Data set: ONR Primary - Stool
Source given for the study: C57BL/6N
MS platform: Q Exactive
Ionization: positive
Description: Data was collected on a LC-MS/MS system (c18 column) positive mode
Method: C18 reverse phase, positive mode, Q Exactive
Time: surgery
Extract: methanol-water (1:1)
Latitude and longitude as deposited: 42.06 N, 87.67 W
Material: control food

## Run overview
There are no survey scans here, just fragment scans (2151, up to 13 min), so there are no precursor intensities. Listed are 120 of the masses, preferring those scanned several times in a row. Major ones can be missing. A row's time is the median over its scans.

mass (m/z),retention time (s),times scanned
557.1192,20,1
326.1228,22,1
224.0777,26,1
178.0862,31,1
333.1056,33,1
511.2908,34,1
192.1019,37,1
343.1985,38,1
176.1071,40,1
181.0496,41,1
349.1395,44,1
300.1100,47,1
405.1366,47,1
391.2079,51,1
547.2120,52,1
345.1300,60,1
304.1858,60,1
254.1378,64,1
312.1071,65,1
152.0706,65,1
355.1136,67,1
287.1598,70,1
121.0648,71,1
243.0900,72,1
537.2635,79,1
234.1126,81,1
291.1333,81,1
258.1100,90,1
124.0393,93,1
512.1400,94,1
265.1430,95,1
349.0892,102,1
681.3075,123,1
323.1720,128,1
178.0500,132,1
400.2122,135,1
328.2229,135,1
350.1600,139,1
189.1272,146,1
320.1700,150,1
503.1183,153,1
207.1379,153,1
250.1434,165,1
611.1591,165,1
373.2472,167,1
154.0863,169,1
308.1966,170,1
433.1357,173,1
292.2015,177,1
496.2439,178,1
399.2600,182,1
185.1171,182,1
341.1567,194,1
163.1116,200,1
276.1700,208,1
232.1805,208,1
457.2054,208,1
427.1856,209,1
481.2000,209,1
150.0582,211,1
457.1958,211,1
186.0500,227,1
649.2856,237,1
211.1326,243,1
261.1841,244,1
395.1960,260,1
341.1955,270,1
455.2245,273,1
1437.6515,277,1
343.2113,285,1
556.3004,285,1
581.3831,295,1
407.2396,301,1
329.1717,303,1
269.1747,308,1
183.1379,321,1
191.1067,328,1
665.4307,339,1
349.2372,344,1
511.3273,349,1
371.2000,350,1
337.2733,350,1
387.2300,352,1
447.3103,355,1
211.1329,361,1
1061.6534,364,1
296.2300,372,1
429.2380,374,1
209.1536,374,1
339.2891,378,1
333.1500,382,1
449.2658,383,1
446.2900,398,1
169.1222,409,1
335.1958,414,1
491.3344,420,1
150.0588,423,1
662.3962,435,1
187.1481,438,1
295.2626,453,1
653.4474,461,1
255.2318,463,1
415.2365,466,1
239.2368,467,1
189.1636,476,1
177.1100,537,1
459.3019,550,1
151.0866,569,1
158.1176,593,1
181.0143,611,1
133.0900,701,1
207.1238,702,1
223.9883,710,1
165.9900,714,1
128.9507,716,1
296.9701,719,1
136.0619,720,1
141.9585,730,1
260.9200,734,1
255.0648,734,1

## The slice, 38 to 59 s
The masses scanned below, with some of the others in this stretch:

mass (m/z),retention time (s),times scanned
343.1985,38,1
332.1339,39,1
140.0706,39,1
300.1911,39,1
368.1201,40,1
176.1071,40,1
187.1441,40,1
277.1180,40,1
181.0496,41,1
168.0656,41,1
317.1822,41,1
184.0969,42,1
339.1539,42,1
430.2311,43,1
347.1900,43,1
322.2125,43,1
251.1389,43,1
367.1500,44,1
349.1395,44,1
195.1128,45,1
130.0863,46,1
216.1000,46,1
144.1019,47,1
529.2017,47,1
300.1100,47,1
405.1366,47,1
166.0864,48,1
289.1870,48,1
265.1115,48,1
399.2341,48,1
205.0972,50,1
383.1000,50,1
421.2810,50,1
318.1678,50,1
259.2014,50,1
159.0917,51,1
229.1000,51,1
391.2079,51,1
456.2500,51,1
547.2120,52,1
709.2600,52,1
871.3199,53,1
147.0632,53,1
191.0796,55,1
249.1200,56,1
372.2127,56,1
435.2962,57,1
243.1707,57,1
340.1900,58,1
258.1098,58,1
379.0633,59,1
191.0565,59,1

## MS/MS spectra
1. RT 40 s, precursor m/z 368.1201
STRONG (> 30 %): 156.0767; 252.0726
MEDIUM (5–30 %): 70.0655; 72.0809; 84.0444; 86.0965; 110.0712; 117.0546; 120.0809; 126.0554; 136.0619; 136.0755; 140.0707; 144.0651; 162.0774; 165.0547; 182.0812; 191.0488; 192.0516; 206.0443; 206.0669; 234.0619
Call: C14H18N5O7+; most likely C14H17N5O7 as [M+H]+. No structure assigned. Likely class: Purine nucleosides.
Peak assignments:
- m/z 70.0655 C4H8N+
- m/z 72.0809 C4H10N+
- m/z 84.0444 C4H6NO+
- m/z 86.0965 C5H12N+
- m/z 110.0712 C5H8N3+
- m/z 117.0546 C5H9O3+
- m/z 120.0809 C8H10N+
- m/z 126.0554 C6H8NO2+
- m/z 136.0619 C5H6N5+
- m/z 136.0755 C8H10NO+
- m/z 140.0707 C7H10NO2+
- m/z 144.0651 C6H10NO3+
- m/z 156.0767 C6H10N3O2+
- m/z 162.0774 C7H8N5+
- m/z 165.0547 C9H9O3+
- m/z 182.0812 C9H12NO3+
- m/z 192.0516 C7H6N5O2+
- m/z 206.0443 C10H8NO4+
- m/z 206.0669 C8H8N5O2+
- m/z 234.0619 C9H8N5O3+
- m/z 252.0726 C9H10N5O4+
Structure candidates for C14H17N5O7 [M+H]+, most likely first:
- O=C(O)CC(Nc1ncnc2c1ncn2C1CC(O)C(CO)O1)C(=O)O (in silico): 22%
- other: 78%

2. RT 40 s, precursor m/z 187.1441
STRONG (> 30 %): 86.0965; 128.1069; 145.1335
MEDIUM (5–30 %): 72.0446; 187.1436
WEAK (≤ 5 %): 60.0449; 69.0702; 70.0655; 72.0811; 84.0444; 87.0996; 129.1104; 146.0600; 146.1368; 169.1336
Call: Putatively N-(5-acetamidopentyl)acetamide (C9H18N2O2, [M+H]+): CC(=O)NCCCCCNC(C)=O.
Peak assignments:
- m/z 60.0449 C2H6NO+
- m/z 69.0702 C5H9+
- m/z 72.0446 C3H6NO+
- m/z 86.0965 C5H12N+
- m/z 128.1069 C7H14NO+ (C2H5NO lost)
- m/z 145.1335 C7H17N2O+ (C2H2O lost)
- m/z 169.1336 C9H17N2O+ (H2O lost)
- m/z 187.1436 precursor

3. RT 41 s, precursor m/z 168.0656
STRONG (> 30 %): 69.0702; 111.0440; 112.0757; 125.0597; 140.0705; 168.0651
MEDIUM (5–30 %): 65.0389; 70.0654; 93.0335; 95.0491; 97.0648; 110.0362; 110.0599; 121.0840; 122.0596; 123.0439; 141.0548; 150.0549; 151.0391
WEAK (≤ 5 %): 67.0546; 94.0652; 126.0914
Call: The ion is C8H10NO3+.
Peak assignments:
- m/z 65.0389 C5H5+
- m/z 67.0546 C5H7+
- m/z 69.0702 C5H9+ (C3HNO3 lost)
- m/z 70.0654 C4H8N+ (C4H2O3 lost)
- m/z 93.0335 C6H5O+ (C2H5NO2 lost)
- m/z 94.0652 C6H8N+ (C2H2O3 lost)
- m/z 95.0491 C6H7O+ (C2H3NO2 lost)
- m/z 97.0648 C6H9O+ (C2HNO2 lost)
- m/z 110.0599 C6H8NO+ (C2H2O2 lost)
- m/z 111.0440 C6H7O2+ (C2H3NO lost)
- m/z 112.0757 C6H10NO+ (C2O2 lost)
- m/z 122.0596 C7H8NO+ (CH2O2 lost)
- m/z 123.0439 C7H7O2+ (CH3NO lost)
- m/z 125.0597 C7H9O2+ (HNCO lost)
- m/z 140.0705 C7H10NO2+ (CO lost)
- m/z 141.0548 C7H9O3+ (HCN lost)
- m/z 150.0549 C8H8NO2+ (H2O lost)
- m/z 151.0391 C8H7O3+ (NH3 lost)
- m/z 168.0651 precursor

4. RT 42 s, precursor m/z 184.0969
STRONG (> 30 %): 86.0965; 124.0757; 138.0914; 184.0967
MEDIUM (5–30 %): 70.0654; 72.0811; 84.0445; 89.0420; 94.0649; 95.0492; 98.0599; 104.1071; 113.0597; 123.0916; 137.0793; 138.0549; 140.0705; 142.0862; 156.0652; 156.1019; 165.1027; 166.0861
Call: The ion is C9H14NO3+.
Peak assignments:
- m/z 70.0654 C4H8N+
- m/z 72.0811 C4H10N+
- m/z 84.0445 C4H6NO+
- m/z 86.0965 C5H12N+ (C4H2O3 lost)
- m/z 94.0649 C6H8N+ (C3H6O3 lost)
- m/z 95.0492 C6H7O+ (C3H7NO2 lost)
- m/z 98.0599 C5H8NO+ (C4H6O2 lost)
- m/z 113.0597 C6H9O2+ (C3H5NO lost)
- m/z 124.0757 C7H10NO+ (C2H4O2 lost)
- m/z 138.0549 C7H8NO2+ (C2H6O lost)
- m/z 138.0914 C8H12NO+ (CH2O2 lost)
- m/z 140.0705 C7H10NO2+ (C2H4O lost)
- m/z 142.0862 C7H12NO2+ (C2H2O lost)
- m/z 156.0652 C7H10NO3+ (C2H4 lost)
- m/z 156.1019 C8H14NO2+ (CO lost)
- m/z 166.0861 C9H12NO2+ (H2O lost)
- m/z 184.0967 precursor
Structure candidates for C9H15NO4 [M+H-H2O]+, most likely first:
- CC(=CC(=O)NCCC(=O)O)CCO (in silico): 12%
- other: 88%

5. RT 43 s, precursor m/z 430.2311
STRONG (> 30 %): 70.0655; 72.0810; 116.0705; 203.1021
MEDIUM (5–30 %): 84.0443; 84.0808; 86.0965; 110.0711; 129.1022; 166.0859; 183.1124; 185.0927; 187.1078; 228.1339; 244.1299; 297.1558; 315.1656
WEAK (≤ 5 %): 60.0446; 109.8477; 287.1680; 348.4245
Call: Tentative composition C18H32N5O7+.
Peak assignments:
- m/z 60.0446 C2H6NO+
- m/z 70.0655 C4H8N+
- m/z 72.0810 C4H10N+
- m/z 84.0443 C4H6NO+
- m/z 84.0808 C5H10N+
- m/z 86.0965 C5H12N+
- m/z 110.0711 C5H8N3+
- m/z 116.0705 C5H10NO2+
- m/z 129.1022 C6H13N2O+
- m/z 166.0859 C9H12NO2+
- m/z 183.1124 C9H15N2O2+
- m/z 185.0927 C8H13N2O3+
- m/z 187.1078 C8H15N2O3+
- m/z 203.1021 C8H15N2O4+
- m/z 228.1339 C10H18N3O3+
- m/z 244.1299 C10H18N3O4+
- m/z 297.1558 C13H21N4O4+
- m/z 315.1656 C13H23N4O5+

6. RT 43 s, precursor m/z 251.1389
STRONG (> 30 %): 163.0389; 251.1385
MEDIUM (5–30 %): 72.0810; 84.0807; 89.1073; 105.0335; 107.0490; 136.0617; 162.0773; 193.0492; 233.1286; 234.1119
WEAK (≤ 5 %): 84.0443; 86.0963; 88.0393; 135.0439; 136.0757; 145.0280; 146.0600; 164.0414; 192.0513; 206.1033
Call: Caffeoyl putrescin, NCCCCNC(=O)C=Cc1ccc(O)c(O)c1; C13H18N2O3, [M+H]+. No standard was run. Likely class: Cinnamic acids and derivatives.
Peak assignments:
- m/z 72.0810 C4H10N+
- m/z 84.0807 C5H10N+
- m/z 89.1073 C4H13N2+
- m/z 105.0335 C7H5O+
- m/z 107.0490 C7H7O+
- m/z 146.0600 C9H8NO+
- m/z 163.0389 C9H7O3+ caffeoyl acylium
- m/z 233.1286 C13H17N2O2+ (H2O lost)
- m/z 234.1119 C13H16NO3+ (NH3 lost)
- m/z 251.1385 precursor
Structure candidates for C13H18N2O3 [M+H]+, most likely first:
- Caffeoyl putrescin, NCCCCNC(=O)C=Cc1ccc(O)c(O)c1: 94%
- other: 6%

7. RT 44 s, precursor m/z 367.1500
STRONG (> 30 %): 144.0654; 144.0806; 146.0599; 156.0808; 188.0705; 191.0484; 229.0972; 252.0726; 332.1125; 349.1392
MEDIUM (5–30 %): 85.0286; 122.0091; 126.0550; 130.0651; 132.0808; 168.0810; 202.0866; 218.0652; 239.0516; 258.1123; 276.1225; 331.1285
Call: [M+H]+ of C17H22N2O7; probably 1-beta-D-Glucopyranosyl-L-tryptophan, NC(Cc1cn(C2OC(CO)C(O)C(O)C2O)c2ccccc12)C(=O)O or a near isomer.
Peak assignments:
- m/z 85.0286 C4H5O2+
- m/z 122.0091 C2H4NO5+
- m/z 126.0550 C6H8NO2+
- m/z 130.0651 C9H8N+
- m/z 132.0808 C9H10N+
- m/z 144.0654 C6H10NO3+
- m/z 144.0806 C10H10N+
- m/z 146.0599 C9H8NO+
- m/z 156.0808 C11H10N+
- m/z 168.0810 C12H10N+
- m/z 188.0705 C11H10NO2+
- m/z 202.0866 C12H12NO2+
- m/z 218.0652 C8H12NO6+
- m/z 229.0972 C13H13N2O2+
- m/z 258.1123 C15H16NO3+
- m/z 276.1225 C15H18NO4+ (C2H5NO3 lost)
- m/z 331.1285 C17H19N2O5+ (2 H2O lost)
- m/z 332.1125 C17H18NO6+ (H2O + NH3 lost)
- m/z 349.1392 C17H21N2O6+ (H2O lost)

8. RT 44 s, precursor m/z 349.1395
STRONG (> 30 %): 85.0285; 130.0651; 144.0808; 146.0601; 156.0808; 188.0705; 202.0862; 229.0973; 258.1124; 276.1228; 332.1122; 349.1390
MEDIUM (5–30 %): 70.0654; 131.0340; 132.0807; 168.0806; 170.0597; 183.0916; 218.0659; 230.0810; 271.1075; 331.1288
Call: Elutes with scan 7, and together they fit one molecule, C17H22N2O7, as [M+H]+ there and [M+H-H2O]+ here. That would make the ion C17H21N2O6+.
Peak assignments:
- m/z 70.0654 C4H8N+
- m/z 85.0285 C4H5O2+
- m/z 130.0651 C9H8N+
- m/z 131.0340 C5H7O4+
- m/z 132.0807 C9H10N+
- m/z 144.0808 C10H10N+
- m/z 146.0601 C9H8NO+
- m/z 156.0808 C11H10N+
- m/z 168.0806 C12H10N+
- m/z 170.0597 C11H8NO+
- m/z 183.0916 C12H11N2+
- m/z 188.0705 C11H10NO2+
- m/z 202.0862 C12H12NO2+
- m/z 218.0659 C8H12NO6+
- m/z 229.0973 C13H13N2O2+
- m/z 230.0810 C13H12NO3+
- m/z 258.1124 C15H16NO3+ (C2H5NO3 lost)
- m/z 271.1075 C15H15N2O3+ (C2H6O3 lost)
- m/z 276.1228 C15H18NO4+ (C2H3NO2 lost)
- m/z 331.1288 C17H19N2O5+ (H2O lost)
- m/z 332.1122 C17H18NO6+ (NH3 lost)
- m/z 349.1390 precursor

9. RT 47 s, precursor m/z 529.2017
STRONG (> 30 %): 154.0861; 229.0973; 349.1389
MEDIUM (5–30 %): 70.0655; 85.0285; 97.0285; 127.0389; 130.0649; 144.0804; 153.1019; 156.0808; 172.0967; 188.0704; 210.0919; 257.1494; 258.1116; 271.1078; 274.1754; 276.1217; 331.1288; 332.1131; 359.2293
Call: C23H33N2O12+; most likely C23H32N2O12 as [M+H]+. No structure assigned.
Peak assignments:
- m/z 70.0655 C4H8N+
- m/z 85.0285 C4H5O2+
- m/z 97.0285 C5H5O2+
- m/z 127.0389 C6H7O3+
- m/z 130.0649 C9H8N+
- m/z 144.0804 C10H10N+
- m/z 153.1019 C8H13N2O+
- m/z 154.0861 C8H12NO2+
- m/z 156.0808 C11H10N+
- m/z 172.0967 C8H14NO3+
- m/z 188.0704 C11H10NO2+
- m/z 210.0919 C14H12NO+
- m/z 229.0973 C13H13N2O2+
- m/z 257.1494 C12H21N2O4+
- m/z 258.1116 C15H16NO3+
- m/z 271.1078 C15H15N2O3+
- m/z 331.1288 C17H19N2O5+
- m/z 332.1131 C17H18NO6+
- m/z 349.1389 C17H21N2O6+

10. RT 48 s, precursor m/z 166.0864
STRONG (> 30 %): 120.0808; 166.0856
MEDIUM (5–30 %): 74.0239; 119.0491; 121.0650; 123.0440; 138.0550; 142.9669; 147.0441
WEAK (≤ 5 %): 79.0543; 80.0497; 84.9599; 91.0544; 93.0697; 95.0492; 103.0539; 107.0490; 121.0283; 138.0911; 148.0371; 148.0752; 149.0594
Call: C9H12NO2+; most likely C9H11NO2 as [M+H]+. No structure assigned.
Peak assignments:
- m/z 74.0239 C2H4NO2+ (C7H8 lost)
- m/z 80.0497 C5H6N+ (C4H6O2 lost)
- m/z 91.0544 C7H7+ (C2H5NO2 lost)
- m/z 95.0492 C6H7O+ (C3H5NO lost)
- m/z 119.0491 C8H7O+ (CH5NO lost)
- m/z 120.0808 C8H10N+ (CH2O2 lost)
- m/z 121.0283 C7H5O2+ (C2H7N lost)
- m/z 121.0650 C8H9O+ (CH3NO lost)
- m/z 123.0440 C7H7O2+ (C2H5N lost)
- m/z 138.0550 C7H8NO2+ (C2H4 lost)
- m/z 138.0911 C8H12NO+ (CO lost)
- m/z 166.0856 precursor
Structure candidates for C9H11NO2 [M+H]+, most likely first:
- Phenylalanine, NC(Cc1ccccc1)C(=O)O: 18%
- 2,3,6,7-tetrahydro-1H-indole-2-carboxylic acid, O=C(O)C1CC2=C(CCC=C2)N1: 10%
- 4,5-bis(ethenyl)-2,3-dihydro-1H-pyrrole-2-carboxylic acid, C=CC1=C(C=C)NC(C(=O)O)C1: 3%
- other: 69%

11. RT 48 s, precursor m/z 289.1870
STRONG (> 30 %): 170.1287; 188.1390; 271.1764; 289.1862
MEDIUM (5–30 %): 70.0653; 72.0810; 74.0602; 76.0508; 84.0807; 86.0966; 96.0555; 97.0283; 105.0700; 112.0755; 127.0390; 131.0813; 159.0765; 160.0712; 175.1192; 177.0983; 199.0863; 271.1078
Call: C12H25N4O4+; most likely C12H24N4O4 as [M+H]+. No structure assigned.
Peak assignments:
- m/z 70.0653 C4H8N+
- m/z 72.0810 C4H10N+
- m/z 74.0602 C3H8NO+
- m/z 84.0807 C5H10N+
- m/z 86.0966 C5H12N+
- m/z 96.0555 C4H6N3+
- m/z 97.0283 C5H5O2+
- m/z 105.0700 C8H9+
- m/z 112.0755 C6H10NO+
- m/z 127.0390 C6H7O3+
- m/z 131.0813 C5H11N2O2+
- m/z 159.0765 C6H11N2O3+
- m/z 160.0712 C5H10N3O3+
- m/z 170.1287 C8H16N3O+
- m/z 175.1192 C6H15N4O2+
- m/z 177.0983 C5H13N4O3+
- m/z 188.1390 C8H18N3O2+
- m/z 271.1764 C12H23N4O3+ (H2O lost)
- m/z 289.1862 precursor

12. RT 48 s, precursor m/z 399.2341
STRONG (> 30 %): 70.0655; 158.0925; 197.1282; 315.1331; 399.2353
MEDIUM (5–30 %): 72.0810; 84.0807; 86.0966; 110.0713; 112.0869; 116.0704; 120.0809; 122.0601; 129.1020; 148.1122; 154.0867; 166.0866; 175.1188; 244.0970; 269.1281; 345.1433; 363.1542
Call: Tentative composition C17H31N6O5+. This scan alone may not settle the call.
Peak assignments:
- m/z 70.0655 C4H8N+
- m/z 72.0810 C4H10N+
- m/z 84.0807 C5H10N+
- m/z 86.0966 C5H12N+
- m/z 110.0713 C5H8N3+
- m/z 112.0869 C5H10N3+
- m/z 116.0704 C5H10NO2+
- m/z 120.0809 C8H10N+
- m/z 122.0601 C7H8NO+
- m/z 129.1020 C6H13N2O+
- m/z 148.1122 C10H14N+
- m/z 154.0867 C8H12NO2+
- m/z 158.0925 C6H12N3O2+
- m/z 166.0866 C9H12NO2+
- m/z 175.1188 C6H15N4O2+
- m/z 197.1282 C10H17N2O2+
- m/z 244.0970 C14H14NO3+
- m/z 399.2353 precursor

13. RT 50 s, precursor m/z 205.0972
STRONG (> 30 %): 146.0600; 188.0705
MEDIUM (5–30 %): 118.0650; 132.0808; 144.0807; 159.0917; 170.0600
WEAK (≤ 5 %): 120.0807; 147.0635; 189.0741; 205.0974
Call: C11H12N2O2, seen as [M+H]+. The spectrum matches Tryptophan, NC(Cc1c[nH]c2ccccc12)C(=O)O (MSI level 2). The spectrum does not separate it from O=C(O)CNCc1c[nH]c2ccccc12. Class: Organoheterocyclic compounds > Indoles and derivatives.
Peak assignments:
- m/z 118.0650 C8H8N+ (C3H5NO2 lost)
- m/z 132.0808 C9H10N+ (C2H3NO2 lost)
- m/z 144.0807 C10H10N+ (CH3NO2 lost)
- m/z 146.0600 C9H8NO+ (C2H5NO lost)
- m/z 159.0917 C10H11N2+ (CH2O2 lost)
- m/z 170.0600 C11H8NO+ (H2O + NH3 lost)
- m/z 188.0705 C11H10NO2+ (NH3 lost)
- m/z 205.0974 precursor

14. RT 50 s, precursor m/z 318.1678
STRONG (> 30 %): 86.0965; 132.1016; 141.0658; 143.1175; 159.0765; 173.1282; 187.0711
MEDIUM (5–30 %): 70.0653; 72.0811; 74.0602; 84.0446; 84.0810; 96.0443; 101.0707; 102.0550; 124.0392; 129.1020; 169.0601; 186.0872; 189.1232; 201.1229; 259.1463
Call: By mass alone: 173.1282 C8H17N2O2+, 159.0765 C6H11N2O3+, 143.1175 C7H15N2O+, 141.0658 C6H9N2O2+, 132.1016 C6H14NO2+, 129.1020 C6H13N2O+, 124.0392 C6H6NO2+, 102.0550 C4H8NO2+, 101.0707 C4H9N2O+, 96.0443 C5H6NO+, 86.0965 C5H12N+, 84.0810 C5H10N+, 84.0446 C4H6NO+, 74.0602 C3H8NO+, 72.0811 C4H10N+, 70.0653 C4H8N+. Commonly read as 86.0965 (leucine or isoleucine immonium), 84.0810 (lysine or pipecolate immonium), 84.0446 (glutamate or glutamine fragment), though other structures fit. No confident formula. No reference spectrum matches.

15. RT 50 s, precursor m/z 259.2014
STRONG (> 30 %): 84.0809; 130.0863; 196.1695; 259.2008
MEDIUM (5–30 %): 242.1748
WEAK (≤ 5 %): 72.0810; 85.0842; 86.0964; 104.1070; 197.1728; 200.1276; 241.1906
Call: C13H27N2O3+; most likely C13H26N2O3 as [M+H]+. No structure assigned. Likely class: Carboxylic acids and derivatives.
Peak assignments:
- m/z 84.0809 C5H10N+
- m/z 104.1070 C5H14NO+
- m/z 130.0863 C6H12NO2+
- m/z 196.1695 C12H22NO+ (CH5NO2 lost)
- m/z 242.1748 C13H24NO3+ (NH3 lost)
- m/z 259.2008 precursor

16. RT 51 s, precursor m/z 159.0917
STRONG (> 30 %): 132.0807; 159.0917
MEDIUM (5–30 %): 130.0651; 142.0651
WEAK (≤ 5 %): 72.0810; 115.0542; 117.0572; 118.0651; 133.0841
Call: C10H11N2+; most likely C10H10N2 as [M+H]+. No structure assigned.
Peak assignments:
- m/z 115.0542 C9H7+ (CH4N2 lost)
- m/z 130.0651 C9H8N+ (CH3N lost)
- m/z 132.0807 C9H10N+ (HCN lost)
- m/z 142.0651 C10H8N+ (NH3 lost)
- m/z 159.0917 precursor
Structure candidates for C10H10N2 [M+H]+, most likely first:
- 1,2,3,4-tetrahydropyrrolo[2,3-b]indole, c1ccc2c3c([nH]c2c1)NCC3: 15%
- other: 85%

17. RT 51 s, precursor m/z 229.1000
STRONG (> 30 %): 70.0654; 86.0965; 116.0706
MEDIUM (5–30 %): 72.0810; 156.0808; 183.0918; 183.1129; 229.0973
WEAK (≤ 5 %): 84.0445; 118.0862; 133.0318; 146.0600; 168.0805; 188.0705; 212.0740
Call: Tentative composition C10H17N2O2S+. Another ion of the same compound would help confirm this.
Peak assignments:
- m/z 70.0654 C4H8N+
- m/z 72.0810 C4H10N+
- m/z 84.0445 C4H6NO+
- m/z 86.0965 C5H12N+
- m/z 116.0706 C5H10NO2+
- m/z 183.1129 C9H15N2O2+ (CH2S lost)

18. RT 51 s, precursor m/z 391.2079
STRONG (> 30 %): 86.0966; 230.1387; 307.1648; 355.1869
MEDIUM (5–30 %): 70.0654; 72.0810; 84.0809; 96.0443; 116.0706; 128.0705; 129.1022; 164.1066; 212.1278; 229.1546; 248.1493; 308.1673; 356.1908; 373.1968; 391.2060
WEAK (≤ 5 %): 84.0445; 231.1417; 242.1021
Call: C17H31N2O8+; most likely C17H30N2O8 as [M+H]+. No structure assigned.
Peak assignments:
- m/z 70.0654 C4H8N+
- m/z 72.0810 C4H10N+
- m/z 84.0445 C4H6NO+
- m/z 84.0809 C5H10N+
- m/z 86.0966 C5H12N+
- m/z 96.0443 C5H6NO+
- m/z 116.0706 C5H10NO2+
- m/z 128.0705 C6H10NO2+
- m/z 129.1022 C6H13N2O+
- m/z 164.1066 C10H14NO+
- m/z 212.1278 C11H18NO3+
- m/z 229.1546 C11H21N2O3+
- m/z 230.1387 C11H20NO4+
- m/z 242.1021 C11H16NO5+
- m/z 248.1493 C11H22NO5+
- m/z 307.1648 C16H23N2O4+
- m/z 355.1869 C17H27N2O6+ (2 H2O lost)
- m/z 373.1968 C17H29N2O7+ (H2O lost)
- m/z 391.2060 precursor
Structure candidates for C17H30N2O8 [M+H]+, most likely first:
- CC(C)CC(NCC(=O)C(O)C(O)C(O)CO)C(=O)N1CCCC1C(=O)O (in silico): 15%
- other: 85%

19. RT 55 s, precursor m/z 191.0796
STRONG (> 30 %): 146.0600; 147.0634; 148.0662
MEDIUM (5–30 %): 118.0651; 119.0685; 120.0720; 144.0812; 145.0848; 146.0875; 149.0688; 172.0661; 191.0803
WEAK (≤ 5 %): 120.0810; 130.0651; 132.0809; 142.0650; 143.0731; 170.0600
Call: Tentative composition C8H12N2NaO2+. Another ion of the same compound would help confirm this. Some main peaks are unassigned, so the spectrum may be mixed.

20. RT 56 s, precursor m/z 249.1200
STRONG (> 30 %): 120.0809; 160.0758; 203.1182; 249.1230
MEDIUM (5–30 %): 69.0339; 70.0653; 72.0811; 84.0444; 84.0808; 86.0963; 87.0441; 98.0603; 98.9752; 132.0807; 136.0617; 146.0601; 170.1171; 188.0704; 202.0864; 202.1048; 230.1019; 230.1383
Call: By mass alone: 136.0617 C5H6N5+, 120.0809 C8H10N+, 98.0603 C5H8NO+, 87.0441 C4H7O2+, 86.0963 C5H12N+, 84.0808 C5H10N+, 84.0444 C4H6NO+, 72.0811 C4H10N+, 70.0653 C4H8N+, 69.0339 C4H5O+. Commonly read as 136.0617 (protonated adenine), 120.0809 (phenylalanine immonium), 84.0808 (lysine or pipecolate immonium), though other structures fit. No confident formula. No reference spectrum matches.

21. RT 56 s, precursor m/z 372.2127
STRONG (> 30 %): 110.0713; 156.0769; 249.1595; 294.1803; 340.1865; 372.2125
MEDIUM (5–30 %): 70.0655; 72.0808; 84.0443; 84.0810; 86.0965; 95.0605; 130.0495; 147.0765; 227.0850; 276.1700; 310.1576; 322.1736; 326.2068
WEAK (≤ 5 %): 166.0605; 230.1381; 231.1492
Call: Tentative composition C17H30N3O6+.
Peak assignments:
- m/z 70.0655 C4H8N+
- m/z 72.0808 C4H10N+
- m/z 84.0443 C4H6NO+
- m/z 84.0810 C5H10N+
- m/z 86.0965 C5H12N+
- m/z 95.0605 C5H7N2+
- m/z 110.0713 C5H8N3+
- m/z 130.0495 C5H8NO3+
- m/z 147.0765 C5H11N2O3+
- m/z 156.0769 C6H10N3O2+
- m/z 166.0605 C7H8N3O2+
- m/z 230.1381 C11H20NO4+
- m/z 231.1492 C14H19N2O+
- m/z 249.1595 C14H21N2O2+
- m/z 276.1700 C15H22N3O2+
- m/z 294.1803 C15H24N3O3+ (C2H6O3 lost)
- m/z 326.2068 C16H28N3O4+ (CH2O2 lost)
- m/z 340.1865 C16H26N3O5+ (CH4O lost)
- m/z 372.2125 precursor

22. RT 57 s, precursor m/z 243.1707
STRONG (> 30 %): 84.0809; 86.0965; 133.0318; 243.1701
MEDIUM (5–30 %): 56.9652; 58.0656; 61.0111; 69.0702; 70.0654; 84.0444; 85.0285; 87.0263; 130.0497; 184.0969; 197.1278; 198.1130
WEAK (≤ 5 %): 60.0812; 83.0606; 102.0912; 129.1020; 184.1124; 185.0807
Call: Losses from the precursor: C2H7N to 198.1130. By mass alone: 130.0497 C5H8NO3+, 86.0965 C5H12N+, 85.0285 C4H5O2+, 84.0809 C5H10N+, 84.0444 C4H6NO+, 70.0654 C4H8N+, 69.0702 C5H9+, 58.0656 C3H8N+. Commonly read as 86.0965 (leucine or isoleucine immonium), 84.0809 (lysine or pipecolate immonium), though other structures fit. No confident formula. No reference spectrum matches.

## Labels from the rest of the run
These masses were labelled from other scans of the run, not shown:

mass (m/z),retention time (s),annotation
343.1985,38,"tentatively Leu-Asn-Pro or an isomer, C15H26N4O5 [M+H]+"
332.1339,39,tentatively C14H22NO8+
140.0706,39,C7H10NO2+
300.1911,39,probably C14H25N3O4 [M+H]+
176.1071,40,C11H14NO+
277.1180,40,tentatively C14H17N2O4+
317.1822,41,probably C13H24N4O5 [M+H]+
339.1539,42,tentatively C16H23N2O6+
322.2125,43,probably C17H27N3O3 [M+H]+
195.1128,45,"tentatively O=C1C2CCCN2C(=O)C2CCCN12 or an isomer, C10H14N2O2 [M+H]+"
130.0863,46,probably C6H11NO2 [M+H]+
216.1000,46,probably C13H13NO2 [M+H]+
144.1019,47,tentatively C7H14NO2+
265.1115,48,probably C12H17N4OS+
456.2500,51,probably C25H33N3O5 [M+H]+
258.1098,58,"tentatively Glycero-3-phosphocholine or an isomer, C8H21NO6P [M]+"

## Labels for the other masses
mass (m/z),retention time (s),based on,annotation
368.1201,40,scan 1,probably C14H17N5O7 [M+H]+
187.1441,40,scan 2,"putatively N-(5-acetamidopentyl)acetamide, C9H18N2O2 [M+H]+"
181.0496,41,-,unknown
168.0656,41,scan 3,C8H10NO3+
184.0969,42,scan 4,C9H14NO3+
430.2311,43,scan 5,tentatively C18H32N5O7+
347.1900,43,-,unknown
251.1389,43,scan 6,"Caffeoyl putrescin, C13H18N2O3 [M+H]+"
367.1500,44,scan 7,"likely 1-beta-D-Glucopyranosyl-L-tryptophan or an isomer, C17H22N2O7 [M+H]+"
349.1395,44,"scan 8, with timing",probably [M+H-H2O]+ of the molecule that gives 367.1500 (likely 1-beta-D-Glucopyranosyl-L-tryptophan or an isomer)
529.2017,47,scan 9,probably C23H32N2O12 [M+H]+
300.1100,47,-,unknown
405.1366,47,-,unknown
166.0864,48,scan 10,probably C9H11NO2 [M+H]+
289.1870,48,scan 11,probably C12H24N4O4 [M+H]+
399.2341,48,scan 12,tentatively C17H31N6O5+
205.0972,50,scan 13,"putatively Tryptophan or an isomer, C11H12N2O2 [M+H]+"
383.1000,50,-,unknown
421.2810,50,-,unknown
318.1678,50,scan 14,unknown
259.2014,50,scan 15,probably C13H26N2O3 [M+H]+
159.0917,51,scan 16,probably C10H10N2 [M+H]+
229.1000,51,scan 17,tentatively C10H17N2O2S+
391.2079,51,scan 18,probably C17H30N2O8 [M+H]+
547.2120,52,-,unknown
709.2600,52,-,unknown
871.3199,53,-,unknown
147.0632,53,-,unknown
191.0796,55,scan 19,tentatively C8H12N2NaO2+ (the spectrum may be mixed)
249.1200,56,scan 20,unknown
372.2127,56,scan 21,tentatively C17H30N3O6+
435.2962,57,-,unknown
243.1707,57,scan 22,unknown
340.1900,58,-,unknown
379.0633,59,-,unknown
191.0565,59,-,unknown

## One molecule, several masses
- At 44 s, 2 masses probably come from one molecule, likely 1-beta-D-Glucopyranosyl-L-tryptophan or an isomer (C17H22N2O7): 367.1500 [M+H]+ and 349.1395 [M+H-H2O]+.